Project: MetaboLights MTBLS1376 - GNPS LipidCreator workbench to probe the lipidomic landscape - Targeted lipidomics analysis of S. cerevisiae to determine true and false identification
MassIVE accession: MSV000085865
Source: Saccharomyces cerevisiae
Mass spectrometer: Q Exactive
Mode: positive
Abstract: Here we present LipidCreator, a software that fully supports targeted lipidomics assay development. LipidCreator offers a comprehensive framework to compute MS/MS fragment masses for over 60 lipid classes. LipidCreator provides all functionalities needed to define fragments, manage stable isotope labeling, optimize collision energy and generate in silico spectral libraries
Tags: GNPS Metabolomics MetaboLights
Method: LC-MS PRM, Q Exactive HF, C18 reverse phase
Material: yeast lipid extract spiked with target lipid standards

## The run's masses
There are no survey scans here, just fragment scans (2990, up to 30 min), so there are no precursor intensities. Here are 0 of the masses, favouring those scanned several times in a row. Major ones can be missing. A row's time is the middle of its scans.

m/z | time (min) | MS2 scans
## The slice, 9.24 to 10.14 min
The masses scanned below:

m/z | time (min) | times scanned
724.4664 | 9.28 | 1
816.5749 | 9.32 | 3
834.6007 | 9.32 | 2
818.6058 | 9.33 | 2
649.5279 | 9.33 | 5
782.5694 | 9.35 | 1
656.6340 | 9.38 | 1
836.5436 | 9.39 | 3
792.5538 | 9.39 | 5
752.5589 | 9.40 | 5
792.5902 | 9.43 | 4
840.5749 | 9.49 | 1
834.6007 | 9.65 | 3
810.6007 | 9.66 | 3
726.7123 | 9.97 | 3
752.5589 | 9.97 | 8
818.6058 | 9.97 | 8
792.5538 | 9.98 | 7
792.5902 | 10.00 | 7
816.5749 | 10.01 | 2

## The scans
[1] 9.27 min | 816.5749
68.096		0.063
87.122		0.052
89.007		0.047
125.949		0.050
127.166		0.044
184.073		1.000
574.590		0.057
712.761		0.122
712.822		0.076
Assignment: Tentatively the lipid PC 36:3;O2 (C44H82NO10P, [M+H]+). Estimated probability 0.69.
Fragment ions:
184.073 C5H15NO4P+

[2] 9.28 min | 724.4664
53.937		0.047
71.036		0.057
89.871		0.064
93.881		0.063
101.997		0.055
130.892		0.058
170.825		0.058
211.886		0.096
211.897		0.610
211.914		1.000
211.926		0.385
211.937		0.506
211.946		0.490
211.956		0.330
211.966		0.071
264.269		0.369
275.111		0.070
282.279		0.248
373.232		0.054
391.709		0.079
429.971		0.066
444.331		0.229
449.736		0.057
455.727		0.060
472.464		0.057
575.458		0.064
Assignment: Ion formula probably C36H70NO11S+. Some main peaks are unassigned, so the spectrum may be mixed.

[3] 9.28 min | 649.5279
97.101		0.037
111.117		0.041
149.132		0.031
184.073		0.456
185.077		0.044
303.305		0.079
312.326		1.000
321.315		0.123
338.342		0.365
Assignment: Ion C35H74N2O6P+, likely [M+H]+ of C35H73N2O6P; structure open. Estimated probability 0.88.
Fragment ions:
338.342 C22H44NO+
321.315 C22H41O+
312.326 C20H42NO+
303.305 C22H39+
184.073 C5H15NO4P+
111.117 C8H15+

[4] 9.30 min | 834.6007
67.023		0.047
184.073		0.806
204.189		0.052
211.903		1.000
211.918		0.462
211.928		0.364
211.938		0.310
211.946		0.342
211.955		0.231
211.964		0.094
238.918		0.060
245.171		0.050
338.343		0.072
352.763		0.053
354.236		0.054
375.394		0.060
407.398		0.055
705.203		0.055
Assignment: PC 40:6, C48H84NO8P, [M+H]+; phosphatidylcholine by its class-specific fragments.
Fragment ions:
184.073 C5H15NO4P+

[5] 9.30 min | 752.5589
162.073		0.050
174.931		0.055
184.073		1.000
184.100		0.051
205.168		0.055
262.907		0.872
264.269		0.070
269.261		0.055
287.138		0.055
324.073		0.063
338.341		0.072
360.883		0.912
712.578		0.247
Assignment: Ion formula probably C43H79NO7P+. A better scan would help confirm this. Some main peaks are unassigned, so the spectrum may be mixed.

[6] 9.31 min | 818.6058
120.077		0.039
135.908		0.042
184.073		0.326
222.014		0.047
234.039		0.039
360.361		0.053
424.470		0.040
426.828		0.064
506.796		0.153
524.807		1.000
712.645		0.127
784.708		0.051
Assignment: Ion formula probably C48H85NO7P+. The call may need more than this one scan. Some main peaks are unassigned, so the spectrum may be mixed.

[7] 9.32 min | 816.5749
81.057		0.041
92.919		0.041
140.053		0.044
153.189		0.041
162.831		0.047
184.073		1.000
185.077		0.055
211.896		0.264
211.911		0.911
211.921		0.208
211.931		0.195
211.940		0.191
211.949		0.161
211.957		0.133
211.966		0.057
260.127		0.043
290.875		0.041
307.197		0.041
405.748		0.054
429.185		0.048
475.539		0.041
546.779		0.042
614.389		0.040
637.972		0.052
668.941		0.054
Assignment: Ion formula probably C44H83NO10P+. A better scan would help confirm this. Some main peaks are unassigned, so the spectrum may be mixed.

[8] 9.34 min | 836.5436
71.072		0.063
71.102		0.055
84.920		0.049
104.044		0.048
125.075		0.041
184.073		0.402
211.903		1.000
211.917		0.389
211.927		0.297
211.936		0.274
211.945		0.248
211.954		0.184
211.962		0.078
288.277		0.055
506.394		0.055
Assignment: Ion formula probably C46H79NO10P+. A better scan would help confirm this. Some main peaks are unassigned, so the spectrum may be mixed.

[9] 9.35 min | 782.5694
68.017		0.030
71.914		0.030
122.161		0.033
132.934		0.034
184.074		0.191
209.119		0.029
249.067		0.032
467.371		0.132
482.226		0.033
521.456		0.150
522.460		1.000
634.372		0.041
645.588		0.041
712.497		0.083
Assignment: Ion formula C44H81NO8P+; adduct and structure open.

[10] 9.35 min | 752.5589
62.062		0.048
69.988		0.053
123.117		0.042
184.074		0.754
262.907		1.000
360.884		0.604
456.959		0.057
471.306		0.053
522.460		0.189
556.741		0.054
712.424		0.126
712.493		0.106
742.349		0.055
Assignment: Ion formula probably C43H79NO7P+. A better scan would help confirm this. Some main peaks are unassigned, so the spectrum may be mixed.

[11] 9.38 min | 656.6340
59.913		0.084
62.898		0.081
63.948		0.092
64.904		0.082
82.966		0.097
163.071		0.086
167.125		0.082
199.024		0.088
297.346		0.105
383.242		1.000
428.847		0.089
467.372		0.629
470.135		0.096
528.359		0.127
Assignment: Likely inorganic or metal-containing ion. A better scan would help confirm this. Estimated probability 0.78.

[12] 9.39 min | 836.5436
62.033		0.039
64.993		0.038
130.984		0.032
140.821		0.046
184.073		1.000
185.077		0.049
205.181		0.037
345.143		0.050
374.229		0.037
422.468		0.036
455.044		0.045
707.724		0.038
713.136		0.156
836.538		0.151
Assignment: Likely the lipid PC 38:7;O2 (C46H78NO10P, [M+H]+). Estimated probability 0.76.
Fragment ions:
836.538 C46H79NO10P+ (precursor)
184.073 C5H15NO4P+

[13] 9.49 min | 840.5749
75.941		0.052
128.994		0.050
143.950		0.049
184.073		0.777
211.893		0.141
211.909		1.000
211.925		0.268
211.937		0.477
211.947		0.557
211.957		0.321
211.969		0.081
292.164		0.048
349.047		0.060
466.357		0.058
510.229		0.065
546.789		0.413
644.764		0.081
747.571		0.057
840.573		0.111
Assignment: Ion formula probably C46H83NO10P+. Some main peaks are unassigned, so the spectrum may be mixed.

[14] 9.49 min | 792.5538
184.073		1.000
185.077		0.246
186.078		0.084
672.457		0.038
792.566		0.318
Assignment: Ion formula C45H79NO8P+; adduct and structure open. Estimated probability 0.95. Class: Glycerophospholipids.
Fragment ions:
184.073 C5H15NO4P+

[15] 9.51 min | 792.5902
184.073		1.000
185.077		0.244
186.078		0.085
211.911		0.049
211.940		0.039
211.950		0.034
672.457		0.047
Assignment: [M+H]+ of PC O-38:6, C46H82NO7P (rule-based lipid annotation). Only the total of carbons and double bonds is known.
Fragment ions:
184.073 C5H15NO4P+

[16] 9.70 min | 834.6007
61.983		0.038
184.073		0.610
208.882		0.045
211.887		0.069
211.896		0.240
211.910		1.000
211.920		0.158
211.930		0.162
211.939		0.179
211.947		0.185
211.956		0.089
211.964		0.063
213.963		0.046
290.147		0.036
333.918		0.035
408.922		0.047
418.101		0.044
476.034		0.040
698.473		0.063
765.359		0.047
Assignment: phosphatidylcholine; PC 40:6; C48H84NO8P; [M+H]+.
Fragment ions:
184.073 C5H15NO4P+

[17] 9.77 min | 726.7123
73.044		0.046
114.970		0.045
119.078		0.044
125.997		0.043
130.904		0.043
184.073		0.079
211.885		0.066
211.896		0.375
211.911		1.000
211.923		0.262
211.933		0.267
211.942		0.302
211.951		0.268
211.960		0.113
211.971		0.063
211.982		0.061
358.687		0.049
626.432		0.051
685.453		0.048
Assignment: Ion formula probably C49H92NO2+. A better scan would help confirm this. Some main peaks are unassigned, so the spectrum may be mixed.

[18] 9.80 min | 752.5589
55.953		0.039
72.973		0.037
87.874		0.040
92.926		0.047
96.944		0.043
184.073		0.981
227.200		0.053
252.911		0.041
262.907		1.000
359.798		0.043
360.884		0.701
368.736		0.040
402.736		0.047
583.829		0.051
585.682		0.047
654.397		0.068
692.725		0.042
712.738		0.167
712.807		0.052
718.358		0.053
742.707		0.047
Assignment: Ion formula probably C43H79NO7P+. A better scan would help confirm this. Some main peaks are unassigned, so the spectrum may be mixed.

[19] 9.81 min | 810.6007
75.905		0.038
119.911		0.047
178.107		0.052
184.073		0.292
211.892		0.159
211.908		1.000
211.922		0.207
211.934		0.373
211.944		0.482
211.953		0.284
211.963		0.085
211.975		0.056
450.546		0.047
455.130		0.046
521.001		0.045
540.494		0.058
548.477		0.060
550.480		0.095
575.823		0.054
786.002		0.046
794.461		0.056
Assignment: Ion formula C46H85NO8P+; adduct and structure open. Some main peaks are unassigned, so the spectrum may be mixed.

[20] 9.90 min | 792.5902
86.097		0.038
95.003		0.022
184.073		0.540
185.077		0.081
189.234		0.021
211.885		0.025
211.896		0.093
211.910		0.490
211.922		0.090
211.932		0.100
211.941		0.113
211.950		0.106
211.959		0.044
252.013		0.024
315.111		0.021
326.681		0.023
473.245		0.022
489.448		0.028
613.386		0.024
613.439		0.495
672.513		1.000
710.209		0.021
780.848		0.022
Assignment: Level 3: PC O-38:6 | C46H82NO7P | [M+H]+.
Fragment ions:
672.513 C41H71NO4P+ (loss of C5H12O3)
184.073 C5H15NO4P+

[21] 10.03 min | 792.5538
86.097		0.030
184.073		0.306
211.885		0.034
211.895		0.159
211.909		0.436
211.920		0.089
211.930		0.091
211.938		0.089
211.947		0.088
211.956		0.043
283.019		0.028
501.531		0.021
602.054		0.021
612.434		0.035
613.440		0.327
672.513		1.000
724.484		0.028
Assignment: Ion C45H79NO8P+, likely [M+H]+ of C45H78NO8P; structure open. Estimated probability 0.93. Class: Glycerophospholipids. A better scan would help confirm this.
Fragment ions:
672.513 C41H71NO4P+ (loss of C4H8O4)
613.440 C38H62O4P+ (loss of C7H17NO4)
184.073 C5H15NO4P+

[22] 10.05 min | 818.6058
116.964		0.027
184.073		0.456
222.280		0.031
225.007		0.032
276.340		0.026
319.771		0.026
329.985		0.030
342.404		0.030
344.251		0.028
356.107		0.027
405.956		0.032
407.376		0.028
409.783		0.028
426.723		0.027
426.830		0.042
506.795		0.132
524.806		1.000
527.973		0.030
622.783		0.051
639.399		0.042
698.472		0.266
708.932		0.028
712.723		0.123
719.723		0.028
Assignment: Ion formula probably C48H85NO7P+. Some main peaks are unassigned, so the spectrum may be mixed.

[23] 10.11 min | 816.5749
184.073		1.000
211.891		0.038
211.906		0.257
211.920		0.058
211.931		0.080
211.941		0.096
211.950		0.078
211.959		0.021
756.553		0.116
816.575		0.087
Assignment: Tentatively the lipid PS 38:2 (C44H82NO10P, [M+H]+). The call may need more than this one scan. Estimated probability 0.65.
Fragment ions:
816.575 C44H83NO10P+ (precursor)
756.553 C42H79NO8P+ (loss of C2H4O2)
184.073 C5H15NO4P+

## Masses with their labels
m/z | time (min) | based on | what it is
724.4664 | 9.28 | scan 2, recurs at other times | tentatively C36H70NO11S+ (the spectrum may be mixed) (perhaps background, or a peak's tail)
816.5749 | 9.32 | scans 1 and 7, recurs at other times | tentatively PC 36:3;O2, C44H82NO10P [M+H]+ (perhaps background, or a peak's tail)
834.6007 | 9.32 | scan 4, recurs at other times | PC 40:6, C48H84NO8P [M+H]+ (perhaps background, or a peak's tail)
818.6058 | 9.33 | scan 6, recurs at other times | tentatively C48H85NO7P+ (the spectrum may be mixed) (perhaps background, or a peak's tail)
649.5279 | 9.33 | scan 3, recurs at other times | probably C35H73N2O6P [M+H]+ (perhaps background, or a peak's tail)
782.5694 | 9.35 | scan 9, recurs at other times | probably C44H81NO8P+ (perhaps background, or a peak's tail)
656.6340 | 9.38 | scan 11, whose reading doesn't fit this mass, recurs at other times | unknown (perhaps background, or a peak's tail)
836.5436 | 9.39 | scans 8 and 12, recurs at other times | likely PC 38:7;O2, C46H78NO10P [M+H]+ (perhaps background, or a peak's tail)
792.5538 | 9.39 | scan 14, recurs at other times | C45H79NO8P+ (perhaps background, or a peak's tail)
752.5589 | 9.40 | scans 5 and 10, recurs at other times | tentatively C43H79NO7P+ (the spectrum may be mixed) (perhaps background, or a peak's tail)
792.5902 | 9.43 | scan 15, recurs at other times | PC O-38:6, C46H82NO7P [M+H]+ (perhaps background, or a peak's tail)
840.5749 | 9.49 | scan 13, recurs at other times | tentatively C46H83NO10P+ (the spectrum may be mixed) (perhaps background, or a peak's tail)
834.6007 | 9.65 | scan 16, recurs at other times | PC 40:6, C48H84NO8P [M+H]+ (perhaps background, or a peak's tail)
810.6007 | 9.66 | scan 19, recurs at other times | probably C46H85NO8P+ (the spectrum may be mixed) (perhaps background, or a peak's tail)
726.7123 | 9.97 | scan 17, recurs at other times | tentatively C49H92NO2+ (the spectrum may be mixed) (perhaps background, or a peak's tail)
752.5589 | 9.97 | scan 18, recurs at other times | tentatively C43H79NO7P+ (the spectrum may be mixed) (perhaps background, or a peak's tail)
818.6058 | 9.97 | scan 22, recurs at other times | tentatively C48H85NO7P+ (the spectrum may be mixed) (perhaps background, or a peak's tail)
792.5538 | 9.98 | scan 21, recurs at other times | probably C45H78NO8P [M+H]+ (perhaps background, or a peak's tail)
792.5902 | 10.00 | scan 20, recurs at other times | PC O-38:6, C46H82NO7P [M+H]+ (perhaps background, or a peak's tail)
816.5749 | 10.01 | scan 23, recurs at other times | tentatively PS 38:2, C44H82NO10P [M+H]+ (perhaps background, or a peak's tail)